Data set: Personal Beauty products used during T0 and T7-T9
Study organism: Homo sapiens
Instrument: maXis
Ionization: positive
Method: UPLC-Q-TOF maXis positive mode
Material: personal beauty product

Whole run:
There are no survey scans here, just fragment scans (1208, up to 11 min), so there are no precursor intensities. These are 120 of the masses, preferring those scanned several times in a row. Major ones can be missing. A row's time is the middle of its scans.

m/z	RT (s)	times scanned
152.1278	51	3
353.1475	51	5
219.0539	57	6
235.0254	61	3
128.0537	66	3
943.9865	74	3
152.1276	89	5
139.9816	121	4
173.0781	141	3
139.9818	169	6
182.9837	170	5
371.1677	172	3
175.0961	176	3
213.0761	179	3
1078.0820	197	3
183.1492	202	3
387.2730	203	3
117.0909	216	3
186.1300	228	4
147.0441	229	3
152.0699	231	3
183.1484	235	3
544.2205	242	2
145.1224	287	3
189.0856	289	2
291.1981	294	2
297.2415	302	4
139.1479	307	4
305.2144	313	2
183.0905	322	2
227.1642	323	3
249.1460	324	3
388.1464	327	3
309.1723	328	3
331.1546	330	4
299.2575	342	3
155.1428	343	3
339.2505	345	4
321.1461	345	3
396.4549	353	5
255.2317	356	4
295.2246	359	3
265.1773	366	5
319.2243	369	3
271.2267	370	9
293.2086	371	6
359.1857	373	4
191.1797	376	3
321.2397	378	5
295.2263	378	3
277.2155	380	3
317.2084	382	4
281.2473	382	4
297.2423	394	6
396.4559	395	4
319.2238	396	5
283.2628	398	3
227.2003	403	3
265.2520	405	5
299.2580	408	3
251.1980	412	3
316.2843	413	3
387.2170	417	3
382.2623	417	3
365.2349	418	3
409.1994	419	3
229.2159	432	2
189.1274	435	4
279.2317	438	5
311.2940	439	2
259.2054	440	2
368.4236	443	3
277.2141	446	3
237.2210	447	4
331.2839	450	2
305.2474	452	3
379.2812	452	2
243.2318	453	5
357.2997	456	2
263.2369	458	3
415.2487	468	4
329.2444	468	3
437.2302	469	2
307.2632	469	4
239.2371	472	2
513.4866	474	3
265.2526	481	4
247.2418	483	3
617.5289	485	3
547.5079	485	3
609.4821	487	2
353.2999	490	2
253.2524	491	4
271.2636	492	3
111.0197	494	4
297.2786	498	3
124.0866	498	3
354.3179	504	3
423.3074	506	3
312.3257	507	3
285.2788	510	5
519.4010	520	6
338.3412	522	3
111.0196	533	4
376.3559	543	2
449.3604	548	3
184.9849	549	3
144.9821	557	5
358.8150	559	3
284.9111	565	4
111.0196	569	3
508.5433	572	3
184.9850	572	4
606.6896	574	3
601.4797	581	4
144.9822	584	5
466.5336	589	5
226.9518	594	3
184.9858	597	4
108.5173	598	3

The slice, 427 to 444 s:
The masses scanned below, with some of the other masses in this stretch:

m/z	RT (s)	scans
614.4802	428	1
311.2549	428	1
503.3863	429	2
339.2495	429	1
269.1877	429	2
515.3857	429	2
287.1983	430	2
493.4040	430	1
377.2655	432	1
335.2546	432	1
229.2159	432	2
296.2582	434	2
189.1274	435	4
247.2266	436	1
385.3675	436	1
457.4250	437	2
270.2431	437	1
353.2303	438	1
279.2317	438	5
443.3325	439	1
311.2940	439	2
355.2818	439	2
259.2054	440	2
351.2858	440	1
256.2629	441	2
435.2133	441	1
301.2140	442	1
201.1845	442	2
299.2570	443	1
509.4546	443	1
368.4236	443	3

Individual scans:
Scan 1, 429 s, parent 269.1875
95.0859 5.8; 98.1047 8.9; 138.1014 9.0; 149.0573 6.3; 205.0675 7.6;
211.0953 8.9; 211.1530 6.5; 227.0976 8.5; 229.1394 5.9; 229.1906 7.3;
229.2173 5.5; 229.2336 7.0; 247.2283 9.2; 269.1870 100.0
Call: Ion formula probably C17H26NaO+. This ion alone may not settle the call.

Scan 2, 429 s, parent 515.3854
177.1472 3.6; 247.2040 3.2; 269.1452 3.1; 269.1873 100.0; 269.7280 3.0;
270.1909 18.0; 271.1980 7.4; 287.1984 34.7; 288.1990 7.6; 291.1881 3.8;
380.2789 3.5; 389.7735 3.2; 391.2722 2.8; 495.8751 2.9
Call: Ion formula probably C34H52NaO2+. This ion alone may not settle the call.

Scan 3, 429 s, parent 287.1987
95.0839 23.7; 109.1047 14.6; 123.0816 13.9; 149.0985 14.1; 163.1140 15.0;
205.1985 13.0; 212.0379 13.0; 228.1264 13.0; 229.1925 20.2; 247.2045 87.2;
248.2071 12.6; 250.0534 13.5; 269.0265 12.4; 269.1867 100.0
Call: Mass differences fit H2O to 269.1867, C3H9N to 228.1264. By mass alone: 123.0816 C8H11O+.

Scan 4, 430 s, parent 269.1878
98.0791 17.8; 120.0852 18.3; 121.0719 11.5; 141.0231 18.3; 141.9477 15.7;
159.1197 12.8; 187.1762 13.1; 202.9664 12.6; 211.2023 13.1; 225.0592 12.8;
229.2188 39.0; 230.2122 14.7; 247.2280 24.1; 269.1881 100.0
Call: Ion formula probably C17H26NaO+. This ion alone may not settle the call. Much of the strong signal is not assigned to this ion.

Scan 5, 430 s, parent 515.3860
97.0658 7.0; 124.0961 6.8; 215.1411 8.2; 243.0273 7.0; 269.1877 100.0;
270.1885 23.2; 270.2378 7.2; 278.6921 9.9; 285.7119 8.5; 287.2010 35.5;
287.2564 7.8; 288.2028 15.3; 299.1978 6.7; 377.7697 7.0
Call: Ion formula probably C34H52NaO2+. This ion alone may not settle the call.
Peak assignments: m/z 287.2010 C19H27O2+; m/z 97.0658 C6H9O+

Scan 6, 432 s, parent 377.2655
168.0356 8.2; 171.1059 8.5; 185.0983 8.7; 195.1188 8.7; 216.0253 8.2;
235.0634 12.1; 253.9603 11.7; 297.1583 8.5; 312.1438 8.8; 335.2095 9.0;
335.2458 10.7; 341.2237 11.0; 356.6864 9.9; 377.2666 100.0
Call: Ion formula probably C21H38NaO4+. This ion alone may not settle the call.

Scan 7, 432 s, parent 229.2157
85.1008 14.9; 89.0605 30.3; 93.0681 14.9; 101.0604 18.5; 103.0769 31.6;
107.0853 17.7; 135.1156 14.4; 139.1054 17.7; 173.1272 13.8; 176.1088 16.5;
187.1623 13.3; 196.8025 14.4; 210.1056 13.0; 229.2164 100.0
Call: Ion C14H29O2+, likely [M+H]+ of C14H28O2; structure open.

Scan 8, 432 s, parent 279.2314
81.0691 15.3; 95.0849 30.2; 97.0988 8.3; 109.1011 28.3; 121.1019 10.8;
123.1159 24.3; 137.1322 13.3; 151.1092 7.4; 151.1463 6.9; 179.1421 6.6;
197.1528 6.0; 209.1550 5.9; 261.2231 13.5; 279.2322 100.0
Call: Ion formula C18H31O2+; adduct and structure open.
Peak assignments: m/z 279.2322 C18H31O2+ precursor; m/z 261.2231 C18H29O+ (loss of H2O); m/z 209.1550 C13H21O2+ (loss of C5H10); m/z 197.1528 C12H21O2+ (loss of C6H10); m/z 179.1421 C12H19O+; m/z 137.1322 C10H17+; m/z 123.1159 C9H15+; m/z 121.1019 C9H13+; m/z 109.1011 C8H13+; m/z 95.0849 C7H11+; m/z 81.0691 C6H9+

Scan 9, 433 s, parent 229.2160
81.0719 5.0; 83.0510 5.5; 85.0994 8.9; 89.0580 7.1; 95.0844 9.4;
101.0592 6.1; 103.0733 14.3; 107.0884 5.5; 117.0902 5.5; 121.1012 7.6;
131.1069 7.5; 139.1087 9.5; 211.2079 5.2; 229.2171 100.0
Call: Ion formula C14H29O2+; adduct and structure open.

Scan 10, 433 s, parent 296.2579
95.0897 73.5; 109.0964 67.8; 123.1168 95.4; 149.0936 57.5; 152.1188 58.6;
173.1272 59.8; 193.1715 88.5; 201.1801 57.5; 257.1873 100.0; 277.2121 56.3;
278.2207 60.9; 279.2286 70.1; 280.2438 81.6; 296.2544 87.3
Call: Ion formula probably C18H34NO2+. A better scan would help confirm this.

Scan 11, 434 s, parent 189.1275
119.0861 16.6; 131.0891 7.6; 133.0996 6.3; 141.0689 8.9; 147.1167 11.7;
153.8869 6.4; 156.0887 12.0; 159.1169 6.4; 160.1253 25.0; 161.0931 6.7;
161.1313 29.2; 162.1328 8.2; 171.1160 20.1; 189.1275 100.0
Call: Ion formula C13H17O+; adduct and structure open.
Peak assignments: m/z 189.1275 C13H17O+ precursor; m/z 171.1160 C13H15+ (loss of H2O); m/z 161.1313 C12H17+ (loss of CO); m/z 159.1169 C12H15+ (loss of CH2O); m/z 147.1167 C11H15+ (loss of C2H2O); m/z 141.0689 C11H9+; m/z 119.0861 C9H11+ (loss of C4H6O)

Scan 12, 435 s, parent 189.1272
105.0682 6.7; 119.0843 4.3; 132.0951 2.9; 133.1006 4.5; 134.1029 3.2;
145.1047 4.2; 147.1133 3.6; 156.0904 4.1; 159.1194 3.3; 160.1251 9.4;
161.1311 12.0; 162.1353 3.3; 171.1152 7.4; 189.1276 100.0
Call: Ion formula C13H17O+; adduct and structure open. A better scan would help confirm this.

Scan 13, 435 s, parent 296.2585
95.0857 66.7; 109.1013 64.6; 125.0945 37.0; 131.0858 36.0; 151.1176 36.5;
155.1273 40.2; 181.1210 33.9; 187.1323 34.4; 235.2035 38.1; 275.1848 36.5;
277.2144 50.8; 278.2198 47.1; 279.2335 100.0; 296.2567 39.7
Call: Ion formula probably C18H34NO2+.

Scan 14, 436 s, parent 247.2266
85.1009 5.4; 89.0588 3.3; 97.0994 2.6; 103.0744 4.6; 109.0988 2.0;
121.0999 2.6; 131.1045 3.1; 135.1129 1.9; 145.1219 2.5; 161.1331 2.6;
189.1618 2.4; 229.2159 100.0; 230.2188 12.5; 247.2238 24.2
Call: Ion formula probably C14H31O3+.
Peak assignments: m/z 247.2238 C14H31O3+ precursor; m/z 229.2159 C14H29O2+ (loss of H2O); m/z 103.0744 C5H11O2+; m/z 85.1009 C6H13+

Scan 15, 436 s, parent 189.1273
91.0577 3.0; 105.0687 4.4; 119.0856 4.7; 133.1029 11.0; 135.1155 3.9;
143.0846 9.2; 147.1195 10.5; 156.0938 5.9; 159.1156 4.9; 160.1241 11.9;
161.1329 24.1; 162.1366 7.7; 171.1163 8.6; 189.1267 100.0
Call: Ion formula C13H17O+; adduct and structure open.
Peak assignments: m/z 189.1267 C13H17O+ precursor; m/z 171.1163 C13H15+ (loss of H2O); m/z 161.1329 C12H17+ (loss of CO); m/z 159.1156 C12H15+ (loss of CH2O); m/z 143.0846 C11H11+ (loss of C2H6O); m/z 135.1155 C10H15+ (loss of C3H2O); m/z 119.0856 C9H11+ (loss of C4H6O); m/z 105.0687 C8H9+ (loss of C5H8O)

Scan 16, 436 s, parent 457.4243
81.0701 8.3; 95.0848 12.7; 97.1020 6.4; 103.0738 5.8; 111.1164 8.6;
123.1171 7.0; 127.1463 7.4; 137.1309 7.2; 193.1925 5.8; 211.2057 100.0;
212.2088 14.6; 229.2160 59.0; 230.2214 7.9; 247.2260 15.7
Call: Appears at about the same time as scan 7, and the two masses fit one molecule, C14H28O2, as [M+H]+ there and [2M+H]+ here. So this ion is probably C28H57O4+.
Peak assignments: m/z 247.2260 C14H31O3+; m/z 229.2160 C14H29O2+; m/z 211.2057 C14H27O+; m/z 137.1309 C10H17+; m/z 123.1171 C9H15+; m/z 111.1164 C8H15+; m/z 97.1020 C7H13+; m/z 95.0848 C7H11+; m/z 81.0701 C6H9+

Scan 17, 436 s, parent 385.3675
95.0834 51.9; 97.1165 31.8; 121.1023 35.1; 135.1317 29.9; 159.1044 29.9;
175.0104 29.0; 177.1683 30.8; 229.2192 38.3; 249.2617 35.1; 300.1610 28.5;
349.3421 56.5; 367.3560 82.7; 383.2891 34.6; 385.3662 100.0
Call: Ion formula probably C24H49O3+. Much of the strong signal is not assigned to this ion.

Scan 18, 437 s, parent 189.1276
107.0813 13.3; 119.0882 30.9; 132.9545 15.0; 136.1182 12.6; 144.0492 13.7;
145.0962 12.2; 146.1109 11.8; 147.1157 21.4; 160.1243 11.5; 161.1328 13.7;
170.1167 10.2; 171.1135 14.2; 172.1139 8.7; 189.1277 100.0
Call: Ion formula probably C13H17O+.

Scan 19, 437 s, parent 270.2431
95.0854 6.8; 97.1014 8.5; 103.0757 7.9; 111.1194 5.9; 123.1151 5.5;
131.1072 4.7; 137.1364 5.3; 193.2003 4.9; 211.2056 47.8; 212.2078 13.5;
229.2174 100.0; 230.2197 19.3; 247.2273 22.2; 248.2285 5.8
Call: Ion formula probably C16H32NO2+.
Peak assignments: m/z 229.2174 C14H29O2+ (loss of C2H3N); m/z 211.2056 C14H27O+ (loss of C2H5NO); m/z 131.1072 C7H15O2+; m/z 103.0757 C5H11O2+; m/z 97.1014 C7H13+; m/z 95.0854 C7H11+

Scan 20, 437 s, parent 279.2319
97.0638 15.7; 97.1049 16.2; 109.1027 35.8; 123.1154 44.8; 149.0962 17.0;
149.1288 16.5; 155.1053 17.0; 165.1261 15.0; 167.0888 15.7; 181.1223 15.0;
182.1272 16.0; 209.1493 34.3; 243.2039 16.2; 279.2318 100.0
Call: Ion formula C18H31O2+; adduct and structure open. Much of the strong signal is not assigned to this ion.

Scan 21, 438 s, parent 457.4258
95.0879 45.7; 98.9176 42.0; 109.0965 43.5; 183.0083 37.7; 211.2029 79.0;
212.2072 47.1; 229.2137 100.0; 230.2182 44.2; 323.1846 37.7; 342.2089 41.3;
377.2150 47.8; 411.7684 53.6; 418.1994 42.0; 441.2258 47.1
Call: Appears at about the same time as scan 7, and together they fit one molecule, C14H28O2, as [M+H]+ there and [2M+H]+ here. That would make the ion C28H57O4+.

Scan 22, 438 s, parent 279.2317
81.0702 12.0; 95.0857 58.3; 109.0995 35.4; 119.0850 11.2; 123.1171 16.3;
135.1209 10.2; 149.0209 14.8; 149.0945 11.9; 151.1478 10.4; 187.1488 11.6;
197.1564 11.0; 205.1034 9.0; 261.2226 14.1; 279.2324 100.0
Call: Ion formula C18H31O2+; adduct and structure open.

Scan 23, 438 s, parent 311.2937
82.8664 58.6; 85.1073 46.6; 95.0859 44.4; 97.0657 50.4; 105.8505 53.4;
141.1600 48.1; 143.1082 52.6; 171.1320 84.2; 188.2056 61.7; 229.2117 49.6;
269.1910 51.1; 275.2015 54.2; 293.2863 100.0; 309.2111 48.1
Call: Ion formula probably C20H39O2+. Much of the strong signal is not assigned to this ion.

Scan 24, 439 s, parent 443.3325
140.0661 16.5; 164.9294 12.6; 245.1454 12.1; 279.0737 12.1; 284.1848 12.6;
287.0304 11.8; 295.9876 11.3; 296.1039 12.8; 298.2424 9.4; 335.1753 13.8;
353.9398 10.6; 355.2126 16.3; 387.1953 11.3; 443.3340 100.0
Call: Ion formula probably C23H48NaO6+. This ion alone may not settle the call. Much of the strong signal is not assigned to this ion.

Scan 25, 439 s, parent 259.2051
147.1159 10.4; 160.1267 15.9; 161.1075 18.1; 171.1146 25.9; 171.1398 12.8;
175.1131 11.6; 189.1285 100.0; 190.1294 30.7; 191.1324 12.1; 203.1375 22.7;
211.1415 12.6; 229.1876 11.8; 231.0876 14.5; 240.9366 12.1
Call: Ion formula probably C16H28NaO+. This ion alone may not settle the call. Much of the strong signal is not assigned to this ion.

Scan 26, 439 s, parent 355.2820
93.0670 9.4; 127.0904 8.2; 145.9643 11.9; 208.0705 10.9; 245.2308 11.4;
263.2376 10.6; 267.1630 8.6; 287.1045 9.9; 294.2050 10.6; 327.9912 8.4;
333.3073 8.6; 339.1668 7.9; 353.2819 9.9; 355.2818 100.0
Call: Ion formula probably C21H39O4+. A better scan would help confirm this.

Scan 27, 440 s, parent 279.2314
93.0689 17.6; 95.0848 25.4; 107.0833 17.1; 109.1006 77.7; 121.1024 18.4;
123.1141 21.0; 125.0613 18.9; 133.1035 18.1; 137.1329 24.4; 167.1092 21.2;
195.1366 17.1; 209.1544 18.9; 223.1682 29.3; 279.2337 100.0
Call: Ion formula C18H31O2+; adduct and structure open.

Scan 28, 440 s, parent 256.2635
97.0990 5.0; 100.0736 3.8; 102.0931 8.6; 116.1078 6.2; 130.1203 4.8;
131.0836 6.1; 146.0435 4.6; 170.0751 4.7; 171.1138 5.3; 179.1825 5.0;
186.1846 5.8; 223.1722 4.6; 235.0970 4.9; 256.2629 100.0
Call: Ion formula probably C16H34NO+. This spectrum alone may not be enough to confirm it.

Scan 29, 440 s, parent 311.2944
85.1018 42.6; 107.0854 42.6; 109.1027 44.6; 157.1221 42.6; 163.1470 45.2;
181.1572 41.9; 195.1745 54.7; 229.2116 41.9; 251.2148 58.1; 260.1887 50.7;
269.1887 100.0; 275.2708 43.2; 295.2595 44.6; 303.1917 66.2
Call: Ion formula probably C20H39O2+. Much of the strong signal is not assigned to this ion.

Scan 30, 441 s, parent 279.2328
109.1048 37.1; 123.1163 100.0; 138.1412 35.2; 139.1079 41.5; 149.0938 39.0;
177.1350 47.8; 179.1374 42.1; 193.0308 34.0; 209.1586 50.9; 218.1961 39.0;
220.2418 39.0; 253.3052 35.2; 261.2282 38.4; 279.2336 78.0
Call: Ion formula probably C18H31O2+. Much of the strong signal is not assigned to this ion.

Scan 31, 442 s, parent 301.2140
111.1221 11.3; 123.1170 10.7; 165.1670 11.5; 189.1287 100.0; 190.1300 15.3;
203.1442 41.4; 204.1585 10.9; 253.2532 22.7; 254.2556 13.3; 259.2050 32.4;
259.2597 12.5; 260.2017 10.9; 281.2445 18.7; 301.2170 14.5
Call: Ion formula C18H30NaO2+; adduct and structure open. This ion alone may not settle the call.
Peak assignments: m/z 301.2170 C18H30NaO2+ precursor; m/z 203.1442 C14H19O+; m/z 189.1287 C13H17O+; m/z 123.1170 C9H15+

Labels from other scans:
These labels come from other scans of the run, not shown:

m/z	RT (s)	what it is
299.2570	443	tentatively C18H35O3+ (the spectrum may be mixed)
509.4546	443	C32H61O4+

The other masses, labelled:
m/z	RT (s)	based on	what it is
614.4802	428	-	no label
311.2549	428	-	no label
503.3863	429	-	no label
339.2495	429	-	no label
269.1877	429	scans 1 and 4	tentatively C17H26NaO+
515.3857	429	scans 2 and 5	tentatively C34H52NaO2+
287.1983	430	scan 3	no label
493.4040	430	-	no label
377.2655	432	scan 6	tentatively C21H38NaO4+
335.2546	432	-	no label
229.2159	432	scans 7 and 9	probably C14H28O2 [M+H]+
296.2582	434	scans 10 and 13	tentatively C18H34NO2+
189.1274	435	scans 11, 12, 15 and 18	C13H17O+
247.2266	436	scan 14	tentatively C14H31O3+
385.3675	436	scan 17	tentatively C24H49O3+ (the spectrum may be mixed)
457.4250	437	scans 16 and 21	C28H57O4+
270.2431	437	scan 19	tentatively C16H32NO2+
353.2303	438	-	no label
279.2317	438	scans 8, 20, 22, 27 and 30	C18H31O2+
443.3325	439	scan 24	tentatively C23H48NaO6+ (the spectrum may be mixed)
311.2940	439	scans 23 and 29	tentatively C20H39O2+ (the spectrum may be mixed)
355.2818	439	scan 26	tentatively C21H39O4+
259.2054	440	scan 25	tentatively C16H28NaO+ (the spectrum may be mixed)
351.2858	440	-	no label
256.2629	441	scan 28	tentatively C16H34NO+
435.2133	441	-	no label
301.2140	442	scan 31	probably C18H30NaO2+
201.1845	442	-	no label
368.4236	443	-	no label